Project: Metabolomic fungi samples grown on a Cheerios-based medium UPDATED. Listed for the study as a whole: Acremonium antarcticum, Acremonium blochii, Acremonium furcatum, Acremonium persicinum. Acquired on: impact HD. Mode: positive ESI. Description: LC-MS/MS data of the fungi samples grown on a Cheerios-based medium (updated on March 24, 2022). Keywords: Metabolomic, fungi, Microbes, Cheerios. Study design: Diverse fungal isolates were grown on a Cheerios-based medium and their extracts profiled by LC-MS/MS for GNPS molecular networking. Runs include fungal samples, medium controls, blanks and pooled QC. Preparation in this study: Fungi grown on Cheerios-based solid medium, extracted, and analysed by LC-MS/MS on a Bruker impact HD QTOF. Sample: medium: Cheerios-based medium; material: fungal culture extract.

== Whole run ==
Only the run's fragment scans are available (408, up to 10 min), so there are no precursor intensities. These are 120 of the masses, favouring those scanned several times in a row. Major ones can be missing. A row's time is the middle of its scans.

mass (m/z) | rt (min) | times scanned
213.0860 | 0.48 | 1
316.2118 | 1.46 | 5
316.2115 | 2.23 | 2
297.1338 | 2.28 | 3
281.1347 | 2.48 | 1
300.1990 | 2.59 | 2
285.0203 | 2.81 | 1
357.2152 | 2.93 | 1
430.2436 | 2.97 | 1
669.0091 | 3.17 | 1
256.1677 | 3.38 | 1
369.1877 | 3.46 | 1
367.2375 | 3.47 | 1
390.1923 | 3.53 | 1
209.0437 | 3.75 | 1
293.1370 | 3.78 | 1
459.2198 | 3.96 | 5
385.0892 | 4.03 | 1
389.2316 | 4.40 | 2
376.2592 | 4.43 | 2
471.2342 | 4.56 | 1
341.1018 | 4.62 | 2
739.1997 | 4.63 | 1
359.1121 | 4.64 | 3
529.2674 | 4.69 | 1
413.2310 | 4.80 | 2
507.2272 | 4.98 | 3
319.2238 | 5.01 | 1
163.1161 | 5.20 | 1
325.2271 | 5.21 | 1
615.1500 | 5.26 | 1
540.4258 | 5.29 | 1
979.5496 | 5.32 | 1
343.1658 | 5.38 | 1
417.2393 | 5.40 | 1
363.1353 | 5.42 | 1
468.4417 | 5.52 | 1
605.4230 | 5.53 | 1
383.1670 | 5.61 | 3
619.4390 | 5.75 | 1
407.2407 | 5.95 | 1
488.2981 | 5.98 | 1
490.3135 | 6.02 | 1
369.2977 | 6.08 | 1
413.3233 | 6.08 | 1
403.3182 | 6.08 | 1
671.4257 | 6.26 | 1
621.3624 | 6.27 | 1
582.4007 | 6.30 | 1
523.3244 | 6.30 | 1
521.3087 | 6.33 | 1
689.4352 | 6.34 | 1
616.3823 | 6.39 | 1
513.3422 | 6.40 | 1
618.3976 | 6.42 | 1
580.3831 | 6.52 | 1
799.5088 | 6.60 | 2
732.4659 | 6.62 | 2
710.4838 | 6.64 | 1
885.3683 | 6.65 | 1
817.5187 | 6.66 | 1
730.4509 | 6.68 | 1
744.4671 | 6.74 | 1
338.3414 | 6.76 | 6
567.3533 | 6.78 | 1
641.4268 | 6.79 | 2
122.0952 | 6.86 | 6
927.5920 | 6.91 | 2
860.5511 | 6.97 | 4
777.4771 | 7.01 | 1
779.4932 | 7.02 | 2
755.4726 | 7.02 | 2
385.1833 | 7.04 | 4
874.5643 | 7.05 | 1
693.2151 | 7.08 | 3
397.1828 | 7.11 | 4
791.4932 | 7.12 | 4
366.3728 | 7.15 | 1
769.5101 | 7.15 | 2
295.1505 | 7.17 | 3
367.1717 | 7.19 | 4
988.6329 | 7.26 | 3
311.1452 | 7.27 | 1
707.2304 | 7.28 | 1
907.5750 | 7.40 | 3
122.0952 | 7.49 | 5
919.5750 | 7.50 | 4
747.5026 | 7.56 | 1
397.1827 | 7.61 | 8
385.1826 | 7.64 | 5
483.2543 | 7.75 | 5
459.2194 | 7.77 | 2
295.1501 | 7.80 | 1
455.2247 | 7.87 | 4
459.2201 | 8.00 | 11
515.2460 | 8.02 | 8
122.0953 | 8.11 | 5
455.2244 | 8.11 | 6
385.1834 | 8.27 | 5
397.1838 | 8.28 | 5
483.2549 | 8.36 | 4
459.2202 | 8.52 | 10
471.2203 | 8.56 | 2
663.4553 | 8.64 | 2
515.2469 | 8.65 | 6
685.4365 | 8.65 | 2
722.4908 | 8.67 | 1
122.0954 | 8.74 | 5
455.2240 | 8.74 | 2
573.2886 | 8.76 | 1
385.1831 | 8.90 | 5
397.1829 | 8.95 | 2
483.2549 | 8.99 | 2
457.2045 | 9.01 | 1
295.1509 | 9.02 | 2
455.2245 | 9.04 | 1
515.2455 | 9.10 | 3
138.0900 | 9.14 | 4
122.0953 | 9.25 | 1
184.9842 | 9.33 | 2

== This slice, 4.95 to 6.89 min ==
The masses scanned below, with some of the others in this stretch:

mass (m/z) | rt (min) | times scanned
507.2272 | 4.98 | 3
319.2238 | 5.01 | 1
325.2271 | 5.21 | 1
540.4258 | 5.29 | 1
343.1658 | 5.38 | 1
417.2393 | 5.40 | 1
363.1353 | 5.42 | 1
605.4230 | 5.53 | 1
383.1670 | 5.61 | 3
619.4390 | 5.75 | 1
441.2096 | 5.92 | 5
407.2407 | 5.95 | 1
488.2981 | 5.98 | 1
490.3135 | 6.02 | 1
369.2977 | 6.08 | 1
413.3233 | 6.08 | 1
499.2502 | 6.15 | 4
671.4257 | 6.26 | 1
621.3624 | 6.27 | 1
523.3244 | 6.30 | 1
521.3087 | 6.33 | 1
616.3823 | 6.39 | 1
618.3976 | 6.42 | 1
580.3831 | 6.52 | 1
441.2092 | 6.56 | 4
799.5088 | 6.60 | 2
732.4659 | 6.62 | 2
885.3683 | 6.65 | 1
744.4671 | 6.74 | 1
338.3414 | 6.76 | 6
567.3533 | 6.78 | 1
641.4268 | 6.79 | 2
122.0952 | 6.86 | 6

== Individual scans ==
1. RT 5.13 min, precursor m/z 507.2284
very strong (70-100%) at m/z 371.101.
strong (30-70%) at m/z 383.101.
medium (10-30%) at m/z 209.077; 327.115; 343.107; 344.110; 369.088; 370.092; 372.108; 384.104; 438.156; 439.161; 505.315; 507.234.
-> Tentative composition C32H31N2O4+.
Assigned peaks: 343.107 = C21H15N2O3+ | 369.088 = C22H13N2O4+ | 370.092 = C22H14N2O4+• | 371.101 = C22H15N2O4+ | 372.108 = C22H16N2O4+• | 383.101 = C23H15N2O4+ | 438.156 = C27H22N2O4+•
Structure candidates for C32H30N2O4 [M+H]+, most likely first: Asterriquinone, C=CC(C)(C)n1cc(C2=C(O)C(=O)C(c3cn(C(C)(C)C=C)c4ccccc34)=C(O)C2=O)c2ccccc21: 0.11 | Demethylasterriquinone B1, C=CC(C)(C)c1[nH]c2ccccc2c1C1=C(O)C(=O)C(c2c[nH]c3c(CC=C(C)C)cccc23)=C(O)C1=O: 0.07 | C=CC(C)(C)n1cc(C2=C(O)C(=O)C(c3cc4ccccc4n3C(C)(C)C=C)=C(O)C2=O)c2ccccc21: 0.04 | isoARQ, C=CC(C)(C)n1cc(C2=C(O)C(=O)C(c3c(CC=C(C)C)[nH]c4ccccc34)=C(O)C2=O)c2ccccc21: 0.03 | other: 0.75

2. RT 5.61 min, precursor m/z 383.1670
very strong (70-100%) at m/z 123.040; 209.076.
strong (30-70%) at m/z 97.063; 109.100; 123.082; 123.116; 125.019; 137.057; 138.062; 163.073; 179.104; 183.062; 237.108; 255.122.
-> Tentative composition C17H28NaO8+. This scan alone may not settle the call.
Assigned peaks: 97.063 = C4H10NaO+ | 123.116 = C9H15+ | 163.073 = C8H12NaO2+ | 179.104 = C9H16NaO2+ | 183.062 = C7H12NaO4+

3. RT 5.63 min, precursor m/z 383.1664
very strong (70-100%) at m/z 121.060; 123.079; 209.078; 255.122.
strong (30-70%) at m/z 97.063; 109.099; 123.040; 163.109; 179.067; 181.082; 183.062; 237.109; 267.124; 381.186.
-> Tentative composition C17H28NaO8+. This scan alone may not settle the call.
Assigned peaks: 97.063 = C4H10NaO+ | 123.079 = C8H11O+ | 163.109 = C9H16NaO+ | 179.067 = C8H12NaO3+ | 183.062 = C7H12NaO4+ | 267.124 = C14H19O5+

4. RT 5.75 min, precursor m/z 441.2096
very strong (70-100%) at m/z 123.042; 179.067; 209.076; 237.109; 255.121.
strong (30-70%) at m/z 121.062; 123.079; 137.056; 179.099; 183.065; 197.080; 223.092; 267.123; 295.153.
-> Precursor loses C6H10O4 to 295.153.

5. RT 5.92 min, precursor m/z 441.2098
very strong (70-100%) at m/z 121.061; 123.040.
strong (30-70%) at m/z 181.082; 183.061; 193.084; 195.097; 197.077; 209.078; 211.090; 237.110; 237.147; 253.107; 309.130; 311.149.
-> Tentative composition C22H33O9+. This scan alone may not settle the call. Much of the strong signal is not assigned to this ion.

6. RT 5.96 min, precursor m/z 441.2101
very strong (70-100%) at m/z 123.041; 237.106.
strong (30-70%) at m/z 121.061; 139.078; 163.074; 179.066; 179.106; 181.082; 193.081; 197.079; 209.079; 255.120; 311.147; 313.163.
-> Tentative composition C22H33O9+. This scan alone may not settle the call. Much of the strong signal is not assigned to this ion.

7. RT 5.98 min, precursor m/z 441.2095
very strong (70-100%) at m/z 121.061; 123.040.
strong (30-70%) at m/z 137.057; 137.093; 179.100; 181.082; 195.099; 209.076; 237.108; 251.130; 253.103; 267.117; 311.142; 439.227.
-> Tentative composition C22H33O9+. This scan alone may not settle the call. Much of the strong signal is not assigned to this ion.

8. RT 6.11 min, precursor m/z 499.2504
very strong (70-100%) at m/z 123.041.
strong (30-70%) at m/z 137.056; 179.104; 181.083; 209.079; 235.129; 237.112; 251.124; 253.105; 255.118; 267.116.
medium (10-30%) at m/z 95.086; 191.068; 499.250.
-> Small ions: 95.086 C7H11+.

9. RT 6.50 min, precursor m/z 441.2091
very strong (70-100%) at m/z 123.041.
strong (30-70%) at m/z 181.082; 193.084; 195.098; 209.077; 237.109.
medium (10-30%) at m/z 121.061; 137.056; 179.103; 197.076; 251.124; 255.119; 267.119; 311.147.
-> Ion C20H34NaO9+, likely [M+Na]+ of C20H34O9; structure open. This scan alone may not settle the call.
Assigned peaks: 179.103 = C9H16NaO2+ | 251.124 = C12H20NaO4+ | 267.119 = C12H20NaO5+

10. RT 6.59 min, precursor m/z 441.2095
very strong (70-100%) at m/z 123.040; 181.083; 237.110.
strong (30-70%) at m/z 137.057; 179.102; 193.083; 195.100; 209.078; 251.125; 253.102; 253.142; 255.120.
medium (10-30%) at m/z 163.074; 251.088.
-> Ion C20H34NaO9+, likely [M+Na]+ of C20H34O9; structure open. This scan alone may not settle the call.
Assigned peaks: 163.074 = C10H11O2+ | 193.083 = C9H14NaO3+ | 251.088 = C11H16NaO5+ | 251.125 = C12H20NaO4+ | 253.102 = C11H18NaO5+

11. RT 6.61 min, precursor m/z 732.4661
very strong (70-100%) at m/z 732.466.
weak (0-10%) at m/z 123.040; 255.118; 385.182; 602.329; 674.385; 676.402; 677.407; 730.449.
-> Precursor loses C4H8 to 676.402. Tentative formulas, best first: C39H67NNaO10+, score 0.26.

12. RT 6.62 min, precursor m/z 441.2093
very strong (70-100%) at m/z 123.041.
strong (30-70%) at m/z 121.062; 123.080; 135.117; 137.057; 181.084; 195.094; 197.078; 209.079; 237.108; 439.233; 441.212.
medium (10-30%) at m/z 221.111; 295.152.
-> Ion C20H34NaO9+, likely [M+Na]+ of C20H34O9; structure open. This scan alone may not settle the call.
Assigned peaks: 121.062 = C6H10NaO+ | 123.080 = C8H11O+ | 135.117 = C10H15+ | 295.152 = C14H24NaO5+ | 441.212 = C20H34NaO9+ (precursor)

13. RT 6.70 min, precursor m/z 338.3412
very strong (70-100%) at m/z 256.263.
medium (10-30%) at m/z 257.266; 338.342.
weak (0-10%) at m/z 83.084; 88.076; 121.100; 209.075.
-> Likely N-cyclohexylhexadecanamide, CCCCCCCCCCCCCCCC(=O)NC1CCCCC1 or a close isomer (C22H43NO, [M+H]+). Likely class: Fatty Acyls.
Assigned peaks: 88.076 = C4H10NO+ | 256.263 = C16H34NO+ | 338.342 = C22H44NO+ (precursor)

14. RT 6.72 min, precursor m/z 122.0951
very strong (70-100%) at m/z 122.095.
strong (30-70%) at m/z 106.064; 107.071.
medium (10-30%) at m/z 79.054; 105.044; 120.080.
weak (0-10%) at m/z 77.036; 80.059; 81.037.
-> Ion C8H12N+, likely [M+H]+ of C8H11N; structure open.

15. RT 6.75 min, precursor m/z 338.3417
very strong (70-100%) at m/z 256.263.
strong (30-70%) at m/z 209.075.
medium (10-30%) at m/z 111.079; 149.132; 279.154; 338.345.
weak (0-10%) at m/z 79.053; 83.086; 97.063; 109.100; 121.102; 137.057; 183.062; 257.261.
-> Ion C22H44NO+, likely [M+H]+ of C22H43NO; structure open. Likely class: Fatty Acyls.
Assigned peaks: 79.053 = C6H7+ | 83.086 = C6H11+ | 109.100 = C8H13+ | 121.102 = C9H13+ | 149.132 = C11H17+ | 256.263 = C16H34NO+ | 338.345 = C22H44NO+ (precursor)
Structure candidates for C22H43NO [M+H]+, most likely first: N-cyclohexylhexadecanamide, CCCCCCCCCCCCCCCC(=O)NC1CCCCC1: 0.41 | other: 0.59

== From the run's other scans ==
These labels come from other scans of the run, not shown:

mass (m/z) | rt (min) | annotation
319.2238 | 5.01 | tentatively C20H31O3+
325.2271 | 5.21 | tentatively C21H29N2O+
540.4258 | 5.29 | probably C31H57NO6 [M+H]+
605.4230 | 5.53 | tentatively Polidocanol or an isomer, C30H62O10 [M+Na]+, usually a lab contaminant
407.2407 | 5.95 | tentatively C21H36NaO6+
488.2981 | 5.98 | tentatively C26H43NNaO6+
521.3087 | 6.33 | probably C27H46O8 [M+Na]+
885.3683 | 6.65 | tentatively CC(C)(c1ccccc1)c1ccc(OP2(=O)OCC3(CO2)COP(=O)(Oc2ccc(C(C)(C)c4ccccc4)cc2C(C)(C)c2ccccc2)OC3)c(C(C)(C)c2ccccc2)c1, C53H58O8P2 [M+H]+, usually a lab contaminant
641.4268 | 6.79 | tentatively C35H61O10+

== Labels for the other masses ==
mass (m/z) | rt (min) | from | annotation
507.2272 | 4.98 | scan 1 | tentatively C32H31N2O4+
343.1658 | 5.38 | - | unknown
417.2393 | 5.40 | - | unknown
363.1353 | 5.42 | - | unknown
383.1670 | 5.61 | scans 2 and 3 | tentatively C17H28NaO8+
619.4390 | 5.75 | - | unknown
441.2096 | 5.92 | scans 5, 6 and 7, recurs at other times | tentatively C22H33O9+ (the spectrum may be mixed) (perhaps background, or a peak's tail)
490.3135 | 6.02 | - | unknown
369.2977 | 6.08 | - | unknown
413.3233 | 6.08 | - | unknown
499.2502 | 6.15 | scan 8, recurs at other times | unknown (perhaps background, or a peak's tail)
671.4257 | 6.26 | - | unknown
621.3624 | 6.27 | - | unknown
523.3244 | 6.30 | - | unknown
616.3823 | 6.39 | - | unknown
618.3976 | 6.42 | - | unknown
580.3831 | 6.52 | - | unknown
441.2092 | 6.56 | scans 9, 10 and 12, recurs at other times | probably C20H34O9 [M+Na]+ (perhaps background, or a peak's tail)
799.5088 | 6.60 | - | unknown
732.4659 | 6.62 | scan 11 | unknown
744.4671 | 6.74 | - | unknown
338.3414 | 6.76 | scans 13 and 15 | likely N-cyclohexylhexadecanamide or an isomer, C22H43NO [M+H]+, usually a lab contaminant
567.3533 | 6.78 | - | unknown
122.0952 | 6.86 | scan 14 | probably C8H11N [M+H]+